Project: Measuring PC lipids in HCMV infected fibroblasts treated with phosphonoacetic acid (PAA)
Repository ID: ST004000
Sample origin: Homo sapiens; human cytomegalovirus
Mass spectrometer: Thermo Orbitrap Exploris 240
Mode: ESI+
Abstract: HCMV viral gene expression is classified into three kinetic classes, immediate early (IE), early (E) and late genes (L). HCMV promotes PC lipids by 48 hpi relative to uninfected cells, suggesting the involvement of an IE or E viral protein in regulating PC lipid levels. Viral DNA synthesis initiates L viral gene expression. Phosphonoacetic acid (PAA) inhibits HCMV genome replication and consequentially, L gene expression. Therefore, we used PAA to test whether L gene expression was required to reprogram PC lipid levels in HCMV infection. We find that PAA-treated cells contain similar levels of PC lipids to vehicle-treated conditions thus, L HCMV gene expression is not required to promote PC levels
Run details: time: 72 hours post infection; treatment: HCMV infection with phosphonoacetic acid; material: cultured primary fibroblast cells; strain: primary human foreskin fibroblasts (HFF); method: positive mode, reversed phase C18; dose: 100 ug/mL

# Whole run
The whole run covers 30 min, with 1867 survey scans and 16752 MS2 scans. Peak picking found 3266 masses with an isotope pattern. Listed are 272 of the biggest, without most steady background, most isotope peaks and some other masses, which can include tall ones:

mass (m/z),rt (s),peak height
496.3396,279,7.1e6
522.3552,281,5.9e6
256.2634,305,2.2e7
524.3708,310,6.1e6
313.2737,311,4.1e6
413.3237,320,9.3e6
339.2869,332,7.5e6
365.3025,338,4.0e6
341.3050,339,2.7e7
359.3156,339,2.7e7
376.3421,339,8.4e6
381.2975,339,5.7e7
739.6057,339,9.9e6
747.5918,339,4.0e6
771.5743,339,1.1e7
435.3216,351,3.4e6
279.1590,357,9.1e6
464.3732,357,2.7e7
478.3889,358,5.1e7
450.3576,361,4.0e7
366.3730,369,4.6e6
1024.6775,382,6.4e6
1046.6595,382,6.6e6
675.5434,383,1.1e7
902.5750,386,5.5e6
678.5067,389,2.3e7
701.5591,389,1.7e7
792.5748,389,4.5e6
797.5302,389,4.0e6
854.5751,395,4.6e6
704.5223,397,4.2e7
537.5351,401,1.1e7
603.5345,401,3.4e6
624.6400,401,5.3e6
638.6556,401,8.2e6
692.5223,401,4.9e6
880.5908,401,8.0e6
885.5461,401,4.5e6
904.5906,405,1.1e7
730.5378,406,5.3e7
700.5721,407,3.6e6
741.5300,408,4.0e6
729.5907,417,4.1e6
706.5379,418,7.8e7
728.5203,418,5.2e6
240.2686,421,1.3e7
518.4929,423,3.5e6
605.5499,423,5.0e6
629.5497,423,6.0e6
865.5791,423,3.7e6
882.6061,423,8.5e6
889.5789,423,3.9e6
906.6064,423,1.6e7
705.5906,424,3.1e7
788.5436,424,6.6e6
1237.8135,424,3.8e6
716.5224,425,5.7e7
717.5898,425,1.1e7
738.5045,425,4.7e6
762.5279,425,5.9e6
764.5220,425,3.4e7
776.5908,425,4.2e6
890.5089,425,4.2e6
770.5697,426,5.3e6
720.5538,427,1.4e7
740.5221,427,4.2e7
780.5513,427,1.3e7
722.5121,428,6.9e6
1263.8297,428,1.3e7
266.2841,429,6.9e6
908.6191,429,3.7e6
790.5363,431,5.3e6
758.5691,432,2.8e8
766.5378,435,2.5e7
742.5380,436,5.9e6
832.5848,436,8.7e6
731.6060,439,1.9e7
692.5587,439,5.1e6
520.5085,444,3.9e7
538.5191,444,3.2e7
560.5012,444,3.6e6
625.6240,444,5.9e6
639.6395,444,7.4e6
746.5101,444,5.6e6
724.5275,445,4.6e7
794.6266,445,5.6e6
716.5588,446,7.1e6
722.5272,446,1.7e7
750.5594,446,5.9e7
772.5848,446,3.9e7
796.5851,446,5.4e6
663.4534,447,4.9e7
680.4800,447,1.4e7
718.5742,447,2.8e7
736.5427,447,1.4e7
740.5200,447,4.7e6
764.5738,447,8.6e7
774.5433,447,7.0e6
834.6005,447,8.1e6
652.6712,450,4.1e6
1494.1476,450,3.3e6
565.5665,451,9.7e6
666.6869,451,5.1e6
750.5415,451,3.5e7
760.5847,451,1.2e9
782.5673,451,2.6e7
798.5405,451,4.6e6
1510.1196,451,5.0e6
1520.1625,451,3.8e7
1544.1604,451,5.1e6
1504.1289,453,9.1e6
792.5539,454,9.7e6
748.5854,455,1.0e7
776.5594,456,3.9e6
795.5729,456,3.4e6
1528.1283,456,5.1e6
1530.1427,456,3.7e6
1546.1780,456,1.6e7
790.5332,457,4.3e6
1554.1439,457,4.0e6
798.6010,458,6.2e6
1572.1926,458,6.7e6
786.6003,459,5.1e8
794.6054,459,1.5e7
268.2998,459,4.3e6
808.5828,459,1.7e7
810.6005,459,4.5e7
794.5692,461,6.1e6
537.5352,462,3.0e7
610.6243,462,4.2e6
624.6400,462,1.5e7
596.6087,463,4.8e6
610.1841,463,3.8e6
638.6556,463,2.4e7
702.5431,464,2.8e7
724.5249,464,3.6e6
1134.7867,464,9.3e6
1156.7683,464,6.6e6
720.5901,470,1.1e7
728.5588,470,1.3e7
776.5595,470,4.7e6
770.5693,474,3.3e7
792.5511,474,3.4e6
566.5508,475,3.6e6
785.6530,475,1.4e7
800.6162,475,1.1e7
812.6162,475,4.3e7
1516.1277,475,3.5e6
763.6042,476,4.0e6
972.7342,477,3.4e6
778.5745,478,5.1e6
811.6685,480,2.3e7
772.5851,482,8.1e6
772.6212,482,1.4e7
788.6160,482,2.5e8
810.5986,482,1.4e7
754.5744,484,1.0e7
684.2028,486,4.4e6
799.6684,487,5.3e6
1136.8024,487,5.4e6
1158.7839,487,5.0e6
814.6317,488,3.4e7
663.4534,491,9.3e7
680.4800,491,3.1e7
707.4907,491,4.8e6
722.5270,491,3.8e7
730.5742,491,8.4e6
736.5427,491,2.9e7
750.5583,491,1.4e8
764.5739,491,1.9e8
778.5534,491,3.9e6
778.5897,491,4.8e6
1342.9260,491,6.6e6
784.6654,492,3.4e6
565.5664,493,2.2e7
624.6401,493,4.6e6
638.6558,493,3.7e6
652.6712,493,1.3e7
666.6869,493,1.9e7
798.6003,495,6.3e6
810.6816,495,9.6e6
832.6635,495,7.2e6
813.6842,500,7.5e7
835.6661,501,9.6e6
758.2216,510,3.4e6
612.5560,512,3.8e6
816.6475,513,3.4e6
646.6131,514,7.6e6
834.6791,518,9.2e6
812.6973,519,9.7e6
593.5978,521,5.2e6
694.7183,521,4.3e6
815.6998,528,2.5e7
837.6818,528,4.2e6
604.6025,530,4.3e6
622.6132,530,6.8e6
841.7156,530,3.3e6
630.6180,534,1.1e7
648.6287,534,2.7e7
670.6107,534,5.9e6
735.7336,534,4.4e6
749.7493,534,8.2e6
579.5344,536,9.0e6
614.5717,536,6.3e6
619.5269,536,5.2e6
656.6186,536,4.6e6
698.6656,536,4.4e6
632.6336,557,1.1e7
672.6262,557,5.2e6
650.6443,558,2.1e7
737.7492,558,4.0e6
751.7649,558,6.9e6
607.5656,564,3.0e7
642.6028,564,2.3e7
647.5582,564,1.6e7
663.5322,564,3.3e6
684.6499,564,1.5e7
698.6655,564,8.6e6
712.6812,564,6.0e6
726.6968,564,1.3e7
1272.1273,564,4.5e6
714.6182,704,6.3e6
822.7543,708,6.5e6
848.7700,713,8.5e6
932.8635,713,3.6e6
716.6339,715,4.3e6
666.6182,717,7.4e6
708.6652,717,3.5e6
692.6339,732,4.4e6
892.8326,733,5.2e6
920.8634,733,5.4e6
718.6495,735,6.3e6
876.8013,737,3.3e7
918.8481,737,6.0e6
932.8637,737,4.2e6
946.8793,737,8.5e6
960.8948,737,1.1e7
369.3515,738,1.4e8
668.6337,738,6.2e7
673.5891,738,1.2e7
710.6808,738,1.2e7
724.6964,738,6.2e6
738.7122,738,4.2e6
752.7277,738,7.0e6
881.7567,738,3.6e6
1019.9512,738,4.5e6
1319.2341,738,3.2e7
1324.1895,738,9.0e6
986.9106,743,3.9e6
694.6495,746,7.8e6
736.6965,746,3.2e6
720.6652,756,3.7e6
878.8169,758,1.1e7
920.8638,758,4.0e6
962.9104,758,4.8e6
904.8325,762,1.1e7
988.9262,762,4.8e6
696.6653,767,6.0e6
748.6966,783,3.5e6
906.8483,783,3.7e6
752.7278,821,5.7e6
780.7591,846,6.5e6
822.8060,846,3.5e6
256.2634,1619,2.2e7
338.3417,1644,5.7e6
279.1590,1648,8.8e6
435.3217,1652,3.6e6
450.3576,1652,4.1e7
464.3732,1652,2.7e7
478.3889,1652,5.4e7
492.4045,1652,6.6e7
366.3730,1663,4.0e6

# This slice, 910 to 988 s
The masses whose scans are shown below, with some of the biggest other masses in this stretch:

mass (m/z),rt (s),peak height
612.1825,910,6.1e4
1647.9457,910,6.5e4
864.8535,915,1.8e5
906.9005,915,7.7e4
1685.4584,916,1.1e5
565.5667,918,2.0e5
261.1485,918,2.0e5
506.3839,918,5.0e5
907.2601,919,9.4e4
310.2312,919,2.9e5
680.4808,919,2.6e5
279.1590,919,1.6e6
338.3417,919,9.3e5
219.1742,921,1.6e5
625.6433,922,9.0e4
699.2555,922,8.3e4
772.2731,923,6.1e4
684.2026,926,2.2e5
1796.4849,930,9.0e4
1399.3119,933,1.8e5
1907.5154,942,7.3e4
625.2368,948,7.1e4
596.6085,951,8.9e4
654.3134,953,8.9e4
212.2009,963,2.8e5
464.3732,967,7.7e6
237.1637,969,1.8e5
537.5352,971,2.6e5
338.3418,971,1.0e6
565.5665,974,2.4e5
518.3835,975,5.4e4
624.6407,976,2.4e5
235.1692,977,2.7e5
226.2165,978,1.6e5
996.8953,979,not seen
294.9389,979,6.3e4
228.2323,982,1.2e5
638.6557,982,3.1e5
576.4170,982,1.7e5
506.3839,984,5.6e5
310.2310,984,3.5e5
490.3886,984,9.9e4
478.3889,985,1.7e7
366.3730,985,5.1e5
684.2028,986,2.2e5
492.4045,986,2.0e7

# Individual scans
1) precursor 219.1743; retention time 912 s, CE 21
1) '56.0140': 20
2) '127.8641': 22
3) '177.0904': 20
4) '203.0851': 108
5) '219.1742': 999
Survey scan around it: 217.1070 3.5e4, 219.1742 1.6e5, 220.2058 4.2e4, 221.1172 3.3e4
Tentative composition C15H23O+. This scan alone may not settle the call.

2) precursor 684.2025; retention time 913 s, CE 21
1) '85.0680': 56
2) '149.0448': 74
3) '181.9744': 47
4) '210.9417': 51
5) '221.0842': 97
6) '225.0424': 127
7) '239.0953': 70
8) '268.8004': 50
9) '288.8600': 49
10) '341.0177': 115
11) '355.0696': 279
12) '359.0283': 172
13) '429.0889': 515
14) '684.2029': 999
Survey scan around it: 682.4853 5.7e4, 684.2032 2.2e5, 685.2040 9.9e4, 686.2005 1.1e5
Likely siloxane background ion.

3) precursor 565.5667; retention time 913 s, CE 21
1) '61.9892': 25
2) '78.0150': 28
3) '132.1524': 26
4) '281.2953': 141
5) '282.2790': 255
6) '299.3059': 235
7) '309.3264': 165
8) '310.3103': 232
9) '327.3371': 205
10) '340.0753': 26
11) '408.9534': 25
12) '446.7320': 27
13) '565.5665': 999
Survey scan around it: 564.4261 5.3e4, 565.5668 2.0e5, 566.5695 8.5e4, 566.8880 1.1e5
[M+H]+ of C36H72N2O2; probably N-[2-(hexadecanoylamino)ethyl]octadecanamide, CCCCCCCCCCCCCCCCCC(=O)NCCNC(=O)CCCCCCCCCCCCCCC or a near isomer.

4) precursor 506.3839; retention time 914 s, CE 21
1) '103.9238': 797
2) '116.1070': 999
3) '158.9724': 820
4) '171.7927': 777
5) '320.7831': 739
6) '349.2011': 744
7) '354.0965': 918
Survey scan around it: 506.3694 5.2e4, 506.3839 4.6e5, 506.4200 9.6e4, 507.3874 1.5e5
Tentative composition C30H52NO5+. Some main peaks are unassigned, so the spectrum may be mixed.

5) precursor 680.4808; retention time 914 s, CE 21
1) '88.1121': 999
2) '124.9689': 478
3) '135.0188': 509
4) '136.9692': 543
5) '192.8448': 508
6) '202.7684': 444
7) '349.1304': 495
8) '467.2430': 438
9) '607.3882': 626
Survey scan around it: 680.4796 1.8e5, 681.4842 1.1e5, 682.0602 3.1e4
Ion formula C42H67NO4P+; adduct and structure open. This ion alone may not settle the call. Some main peaks are unassigned, so the spectrum may be mixed.

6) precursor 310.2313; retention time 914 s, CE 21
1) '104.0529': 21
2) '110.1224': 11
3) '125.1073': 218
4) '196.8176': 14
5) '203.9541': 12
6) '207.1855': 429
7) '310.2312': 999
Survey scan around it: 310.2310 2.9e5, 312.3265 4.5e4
Tentatively N,N'-dicyclohexylthiomorpholine-4-carboximidamide, C1CCC(N=C(NC2CCCCC2)N2CCSCC2)CC1 (C17H31N3S, [M+H]+).
Chance of each structure for C17H31N3S [M+H]+:
- N,N'-dicyclohexylthiomorpholine-4-carboximidamide, C1CCC(N=C(NC2CCCCC2)N2CCSCC2)CC1, p=0.57
- something else, p=0.43

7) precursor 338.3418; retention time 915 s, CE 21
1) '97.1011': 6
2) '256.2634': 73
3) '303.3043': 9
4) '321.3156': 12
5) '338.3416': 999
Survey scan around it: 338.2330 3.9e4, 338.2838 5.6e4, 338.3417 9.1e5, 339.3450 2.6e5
Mass differences fit NH3 to 321.3156, H2O + NH3 to 303.3043. Ion C22H44NO+, likely [M+H]+ of C22H43NO; structure open.
Chance of each structure for C22H43NO [M+H]+:
- N-cyclohexylhexadecanamide, CCCCCCCCCCCCCCCC(=O)NC1CCCCC1, p=0.11
- something else, p=0.89

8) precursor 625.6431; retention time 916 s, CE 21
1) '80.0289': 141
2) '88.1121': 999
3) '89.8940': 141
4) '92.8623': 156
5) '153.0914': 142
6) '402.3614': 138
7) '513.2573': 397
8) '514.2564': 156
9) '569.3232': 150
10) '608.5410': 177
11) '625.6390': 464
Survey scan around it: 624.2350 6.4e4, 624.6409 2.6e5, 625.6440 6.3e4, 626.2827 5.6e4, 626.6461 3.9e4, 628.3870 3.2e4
Formula: undetermined. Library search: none.

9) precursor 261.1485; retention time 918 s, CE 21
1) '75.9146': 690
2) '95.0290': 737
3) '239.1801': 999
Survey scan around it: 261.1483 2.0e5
Tentative composition C16H21O3+. This scan alone may not settle the call.

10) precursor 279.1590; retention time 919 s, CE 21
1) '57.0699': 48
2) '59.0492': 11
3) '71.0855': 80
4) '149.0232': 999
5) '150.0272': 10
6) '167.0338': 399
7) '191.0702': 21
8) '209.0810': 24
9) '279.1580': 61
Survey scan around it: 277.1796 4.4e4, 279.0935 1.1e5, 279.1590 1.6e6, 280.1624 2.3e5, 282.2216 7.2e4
Tentatively MEHP, CCCCC(CC)COC(=O)c1ccccc1C(=O)O (C16H22O4, [M+H]+). Class: Benzene and substituted derivatives.
Chance of each structure for C16H22O4 [M+H]+:
- MEHP, CCCCC(CC)COC(=O)c1ccccc1C(=O)O, p=0.67
- Octyl hydrogen phthalate, CCCCCCCCOC(=O)c1ccccc1C(=O)O, p=0.04
- something else, p=0.29

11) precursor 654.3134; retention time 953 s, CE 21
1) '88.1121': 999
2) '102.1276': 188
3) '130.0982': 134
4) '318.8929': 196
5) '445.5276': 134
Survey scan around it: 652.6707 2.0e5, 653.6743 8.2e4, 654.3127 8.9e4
Formula: undetermined. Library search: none.

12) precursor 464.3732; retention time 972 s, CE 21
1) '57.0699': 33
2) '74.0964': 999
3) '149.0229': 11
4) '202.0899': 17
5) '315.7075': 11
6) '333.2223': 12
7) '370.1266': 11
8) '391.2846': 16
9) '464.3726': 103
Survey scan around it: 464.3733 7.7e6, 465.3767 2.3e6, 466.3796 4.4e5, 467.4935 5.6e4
Tentative composition C28H50NO4+.

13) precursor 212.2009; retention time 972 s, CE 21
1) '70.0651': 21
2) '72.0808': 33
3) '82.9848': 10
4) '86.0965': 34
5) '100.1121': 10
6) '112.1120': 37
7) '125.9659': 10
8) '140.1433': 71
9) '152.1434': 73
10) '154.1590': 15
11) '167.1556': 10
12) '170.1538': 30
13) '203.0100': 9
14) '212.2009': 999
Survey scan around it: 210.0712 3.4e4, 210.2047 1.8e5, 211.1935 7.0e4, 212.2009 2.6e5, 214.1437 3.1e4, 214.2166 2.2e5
Ion formula C13H26NO+; adduct and structure open.

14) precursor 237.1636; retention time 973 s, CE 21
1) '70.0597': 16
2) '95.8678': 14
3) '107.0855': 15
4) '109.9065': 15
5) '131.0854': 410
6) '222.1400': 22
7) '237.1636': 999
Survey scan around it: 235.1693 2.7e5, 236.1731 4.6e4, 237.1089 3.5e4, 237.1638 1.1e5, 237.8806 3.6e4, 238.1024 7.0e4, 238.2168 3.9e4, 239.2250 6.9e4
Ion formula C18H21+; adduct and structure open.

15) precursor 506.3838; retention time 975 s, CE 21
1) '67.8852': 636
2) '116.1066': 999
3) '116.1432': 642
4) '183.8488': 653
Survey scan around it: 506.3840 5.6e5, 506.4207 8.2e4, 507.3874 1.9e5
Ion formula C30H52NO5+; adduct and structure open. Class: Steroids and steroid derivatives.
Chance of each structure for C30H48O5 [M+NH4]+:
- Asiatic Acid, CC1CCC2(C(=O)O)CCC3(C)C(=CCC4C5(C)CC(O)C(O)C(C)(CO)C5CCC43C)C2C1C, p=0.21
- something else, p=0.79

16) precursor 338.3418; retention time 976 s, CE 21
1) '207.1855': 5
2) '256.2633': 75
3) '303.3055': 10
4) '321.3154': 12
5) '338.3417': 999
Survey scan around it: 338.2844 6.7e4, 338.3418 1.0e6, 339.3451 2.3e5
Ion formula C22H44NO+; adduct and structure open.

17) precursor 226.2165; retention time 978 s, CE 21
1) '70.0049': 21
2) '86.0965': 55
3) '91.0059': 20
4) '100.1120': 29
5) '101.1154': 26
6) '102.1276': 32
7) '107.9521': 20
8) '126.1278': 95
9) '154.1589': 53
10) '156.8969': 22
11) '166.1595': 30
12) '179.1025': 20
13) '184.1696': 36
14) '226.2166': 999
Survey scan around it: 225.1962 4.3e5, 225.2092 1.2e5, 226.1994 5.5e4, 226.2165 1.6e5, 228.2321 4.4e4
Mass differences fit C3H6 to 184.1696. Tentative composition C14H28NO+.

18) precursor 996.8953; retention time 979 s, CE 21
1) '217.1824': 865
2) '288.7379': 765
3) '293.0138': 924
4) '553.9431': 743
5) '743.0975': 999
Tentative composition C64H118NO6+. Some main peaks are unassigned, so the spectrum may be mixed.

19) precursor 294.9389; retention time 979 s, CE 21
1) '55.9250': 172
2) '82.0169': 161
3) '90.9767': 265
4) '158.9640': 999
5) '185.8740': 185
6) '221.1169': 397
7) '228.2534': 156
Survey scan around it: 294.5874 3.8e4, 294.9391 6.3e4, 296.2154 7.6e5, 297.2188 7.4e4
Likely salt cluster ion.

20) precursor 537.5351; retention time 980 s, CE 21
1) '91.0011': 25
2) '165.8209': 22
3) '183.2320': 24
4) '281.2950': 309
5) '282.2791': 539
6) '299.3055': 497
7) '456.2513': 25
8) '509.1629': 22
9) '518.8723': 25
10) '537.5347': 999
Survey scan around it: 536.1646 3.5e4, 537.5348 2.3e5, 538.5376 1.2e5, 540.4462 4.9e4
[M+H]+ of C34H68N2O2; probably N-[2-(hexadecanoylamino)ethyl]hexadecanamide, CCCCCCCCCCCCCCCC(=O)NCCNC(=O)CCCCCCCCCCCCCCC or a near isomer. Class: Fatty Acyls.

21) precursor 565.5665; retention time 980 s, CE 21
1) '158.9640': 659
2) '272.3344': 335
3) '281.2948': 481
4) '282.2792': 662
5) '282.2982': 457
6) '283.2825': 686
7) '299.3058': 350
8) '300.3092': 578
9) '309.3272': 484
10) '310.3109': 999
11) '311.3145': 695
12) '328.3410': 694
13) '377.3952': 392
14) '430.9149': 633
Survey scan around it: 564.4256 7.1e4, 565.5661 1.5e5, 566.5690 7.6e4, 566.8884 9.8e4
Ion formula C36H73N2O2+; adduct and structure open. This scan alone may not settle the call. Some main peaks are unassigned, so the spectrum may be mixed.

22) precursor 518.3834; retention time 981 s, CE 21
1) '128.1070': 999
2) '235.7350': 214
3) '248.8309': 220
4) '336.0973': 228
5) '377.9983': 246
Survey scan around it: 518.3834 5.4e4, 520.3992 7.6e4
Tentative composition C31H52NO5+.

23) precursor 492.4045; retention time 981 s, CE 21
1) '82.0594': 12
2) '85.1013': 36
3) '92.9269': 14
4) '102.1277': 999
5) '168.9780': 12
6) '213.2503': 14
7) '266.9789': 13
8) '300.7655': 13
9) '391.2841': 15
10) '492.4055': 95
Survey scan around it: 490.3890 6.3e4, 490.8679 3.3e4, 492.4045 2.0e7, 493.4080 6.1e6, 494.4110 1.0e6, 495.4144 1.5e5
Tentatively CCCCCCNC(=O)CCC(C)C1CCC2C3C(O)CC4CC(O)CCC4(C)C3CC(O)C12C (C30H53NO4, [M+H]+).
Chance of each structure for C30H53NO4 [M+H]+:
- CCCCCCNC(=O)CCC(C)C1CCC2C3C(O)CC4CC(O)CCC4(C)C3CC(O)C12C, p=0.51
- CCCCCCNC(=O)CCC(C)C1CCC2C3C(O)C(O)C4CC(O)CCC4(C)C3CCC12C (in silico), p=0.04
- something else, p=0.45

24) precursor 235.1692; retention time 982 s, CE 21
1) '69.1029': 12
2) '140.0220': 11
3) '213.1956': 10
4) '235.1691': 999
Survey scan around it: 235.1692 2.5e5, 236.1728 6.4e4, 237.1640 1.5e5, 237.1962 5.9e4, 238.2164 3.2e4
Tentative composition C15H23O2+. This scan alone may not settle the call.

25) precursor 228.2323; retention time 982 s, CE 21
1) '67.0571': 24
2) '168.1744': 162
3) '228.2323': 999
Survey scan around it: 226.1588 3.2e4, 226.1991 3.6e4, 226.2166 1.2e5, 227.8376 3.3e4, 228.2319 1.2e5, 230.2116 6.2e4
Tentative composition C14H30NO+. This scan alone may not settle the call.

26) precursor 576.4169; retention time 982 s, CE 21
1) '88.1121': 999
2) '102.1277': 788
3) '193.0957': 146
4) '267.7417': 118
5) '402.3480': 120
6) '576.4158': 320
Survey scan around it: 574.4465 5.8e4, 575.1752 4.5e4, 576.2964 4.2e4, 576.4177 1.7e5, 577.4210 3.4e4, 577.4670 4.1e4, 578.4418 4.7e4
Formula: undetermined. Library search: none.

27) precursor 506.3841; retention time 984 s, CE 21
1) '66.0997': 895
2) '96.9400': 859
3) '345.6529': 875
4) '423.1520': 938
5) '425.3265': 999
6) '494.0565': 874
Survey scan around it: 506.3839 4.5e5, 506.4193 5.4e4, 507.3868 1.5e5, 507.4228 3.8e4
Tentative composition C30H52NO5+. Some main peaks are unassigned, so the spectrum may be mixed.

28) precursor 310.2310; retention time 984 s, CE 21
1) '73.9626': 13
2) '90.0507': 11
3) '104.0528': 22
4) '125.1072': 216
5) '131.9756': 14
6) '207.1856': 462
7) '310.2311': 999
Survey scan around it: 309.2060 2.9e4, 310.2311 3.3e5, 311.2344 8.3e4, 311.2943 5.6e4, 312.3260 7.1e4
Tentatively N,N'-dicyclohexylthiomorpholine-4-carboximidamide, C1CCC(N=C(NC2CCCCC2)N2CCSCC2)CC1 (C17H31N3S, [M+H]+).
Chance of each structure for C17H31N3S [M+H]+:
- N,N'-dicyclohexylthiomorpholine-4-carboximidamide, C1CCC(N=C(NC2CCCCC2)N2CCSCC2)CC1, p=0.57
- something else, p=0.43

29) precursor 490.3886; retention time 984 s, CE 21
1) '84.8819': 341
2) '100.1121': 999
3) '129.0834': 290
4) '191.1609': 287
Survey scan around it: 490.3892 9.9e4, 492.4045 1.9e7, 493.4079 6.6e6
Tentative composition C30H52NO4+.

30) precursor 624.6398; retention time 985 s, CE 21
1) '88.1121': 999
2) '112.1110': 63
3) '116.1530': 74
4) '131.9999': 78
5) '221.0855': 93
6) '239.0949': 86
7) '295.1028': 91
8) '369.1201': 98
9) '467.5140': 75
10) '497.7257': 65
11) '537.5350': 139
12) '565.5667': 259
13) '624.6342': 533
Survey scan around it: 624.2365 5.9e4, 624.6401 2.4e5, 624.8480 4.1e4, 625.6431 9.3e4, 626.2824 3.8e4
Mass differences fit C3H9N to 565.5667. Tentative formulas, best first: C39H82N3O2+ 0.20. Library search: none.

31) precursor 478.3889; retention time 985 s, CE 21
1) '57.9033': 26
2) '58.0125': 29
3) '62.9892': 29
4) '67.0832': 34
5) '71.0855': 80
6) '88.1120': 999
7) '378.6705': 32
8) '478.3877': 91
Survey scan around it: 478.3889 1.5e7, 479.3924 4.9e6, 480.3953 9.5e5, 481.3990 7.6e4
Tentative composition C29H52NO4+. Class: Steroids and steroid derivatives.

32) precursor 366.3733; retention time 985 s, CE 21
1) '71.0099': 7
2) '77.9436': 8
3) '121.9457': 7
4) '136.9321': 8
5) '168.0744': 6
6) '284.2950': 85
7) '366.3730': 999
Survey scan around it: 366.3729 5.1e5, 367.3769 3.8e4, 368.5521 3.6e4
Ion formula C24H48NO+; adduct and structure open. This scan alone may not settle the call.
Chance of each structure for C24H47NO [M+H]+:
- N-cyclohexyloctadecanamide, CCCCCCCCCCCCCCCCCC(=O)NC1CCCCC1, p=0.11
- something else, p=0.89

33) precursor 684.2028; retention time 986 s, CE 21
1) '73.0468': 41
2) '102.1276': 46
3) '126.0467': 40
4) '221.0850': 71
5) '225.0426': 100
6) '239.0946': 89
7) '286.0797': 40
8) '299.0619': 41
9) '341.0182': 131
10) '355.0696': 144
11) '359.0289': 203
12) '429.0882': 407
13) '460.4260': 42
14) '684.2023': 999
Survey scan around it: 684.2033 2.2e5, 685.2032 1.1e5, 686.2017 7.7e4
Likely siloxane background ion.

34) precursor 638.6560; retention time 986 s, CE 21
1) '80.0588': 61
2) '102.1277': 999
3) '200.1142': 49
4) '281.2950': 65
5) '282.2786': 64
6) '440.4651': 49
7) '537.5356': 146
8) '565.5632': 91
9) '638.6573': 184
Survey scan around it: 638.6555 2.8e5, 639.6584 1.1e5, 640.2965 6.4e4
Tentative formulas, best first: C40H84N3O2+ 0.44. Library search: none.

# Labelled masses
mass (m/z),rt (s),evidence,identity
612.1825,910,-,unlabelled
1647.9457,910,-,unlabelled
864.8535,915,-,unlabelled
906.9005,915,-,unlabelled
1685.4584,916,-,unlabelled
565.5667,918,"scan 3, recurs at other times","likely N-[2-(hexadecanoylamino)ethyl]octadecanamide or an isomer, C36H72N2O2 [M+H]+, usually a lab contaminant (perhaps background, or a peak's tail)"
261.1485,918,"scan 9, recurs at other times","tentatively C16H21O3+ (perhaps background, or a peak's tail)"
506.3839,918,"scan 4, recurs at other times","tentatively C30H52NO5+ (the spectrum may be mixed) (perhaps background, or a peak's tail)"
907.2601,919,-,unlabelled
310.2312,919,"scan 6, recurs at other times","tentatively N,N'-dicyclohexylthiomorpholine-4-carboximidamide, C17H31N3S [M+H]+ (perhaps background, or a peak's tail)"
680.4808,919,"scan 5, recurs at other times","probably C42H67NO4P+ (the spectrum may be mixed) (perhaps background, or a peak's tail)"
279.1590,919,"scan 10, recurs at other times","tentatively MEHP, C16H22O4 [M+H]+, usually a lab contaminant (perhaps background, or a peak's tail)"
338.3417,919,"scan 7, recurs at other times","probably C22H43NO [M+H]+ (perhaps background, or a peak's tail)"
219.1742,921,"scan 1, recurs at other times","tentatively C15H23O+ (perhaps background, or a peak's tail)"
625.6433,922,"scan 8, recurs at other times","unlabelled (perhaps background, or a peak's tail)"
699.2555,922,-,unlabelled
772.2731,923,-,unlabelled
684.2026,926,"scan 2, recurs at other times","probably a siloxane background ion (perhaps background, or a peak's tail)"
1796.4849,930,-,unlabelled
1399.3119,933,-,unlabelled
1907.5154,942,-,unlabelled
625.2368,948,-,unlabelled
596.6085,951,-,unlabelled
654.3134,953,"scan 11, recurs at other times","unlabelled (perhaps background, or a peak's tail)"
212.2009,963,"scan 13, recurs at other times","C13H26NO+ (perhaps background, or a peak's tail)"
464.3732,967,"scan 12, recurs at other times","tentatively C28H50NO4+ (perhaps background, or a peak's tail)"
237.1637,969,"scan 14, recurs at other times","C18H21+ (perhaps background, or a peak's tail)"
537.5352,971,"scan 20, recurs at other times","likely N-[2-(hexadecanoylamino)ethyl]hexadecanamide or an isomer, C34H68N2O2 [M+H]+, usually a lab contaminant (perhaps background, or a peak's tail)"
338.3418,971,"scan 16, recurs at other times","C22H44NO+ (perhaps background, or a peak's tail)"
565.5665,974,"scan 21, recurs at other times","probably C36H73N2O2+ (the spectrum may be mixed) (perhaps background, or a peak's tail)"
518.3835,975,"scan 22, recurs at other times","tentatively C31H52NO5+ (perhaps background, or a peak's tail)"
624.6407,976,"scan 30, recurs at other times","unlabelled (perhaps background, or a peak's tail)"
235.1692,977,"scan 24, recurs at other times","tentatively C15H23O2+ (perhaps background, or a peak's tail)"
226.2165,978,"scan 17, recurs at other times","tentatively C14H28NO+ (perhaps background, or a peak's tail)"
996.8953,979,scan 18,"tentatively C64H118NO6+ (the spectrum may be mixed) (not in the survey scan, so doubtful)"
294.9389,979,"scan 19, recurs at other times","probably a salt cluster ion (perhaps background, or a peak's tail)"
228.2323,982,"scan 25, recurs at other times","tentatively C14H30NO+ (perhaps background, or a peak's tail)"
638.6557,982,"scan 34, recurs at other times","unlabelled (perhaps background, or a peak's tail)"
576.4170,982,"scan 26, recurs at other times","unlabelled (perhaps background, or a peak's tail)"
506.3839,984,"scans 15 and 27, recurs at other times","C30H52NO5+ (perhaps background, or a peak's tail)"
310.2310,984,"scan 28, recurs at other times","tentatively N,N'-dicyclohexylthiomorpholine-4-carboximidamide, C17H31N3S [M+H]+ (perhaps background, or a peak's tail)"
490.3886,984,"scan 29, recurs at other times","tentatively C30H52NO4+ (perhaps background, or a peak's tail)"
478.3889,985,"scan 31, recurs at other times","tentatively C29H52NO4+ (perhaps background, or a peak's tail)"
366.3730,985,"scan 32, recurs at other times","probably C24H48NO+ (perhaps background, or a peak's tail)"
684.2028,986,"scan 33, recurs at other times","probably a siloxane background ion (perhaps background, or a peak's tail)"
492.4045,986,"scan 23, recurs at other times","tentatively CCCCCCNC(=O)CCC(C)C1CCC2C3C(O)CC4CC(O)CCC4(C)C3CC(O)C12C, C30H53NO4 [M+H]+ (perhaps background, or a peak's tail)"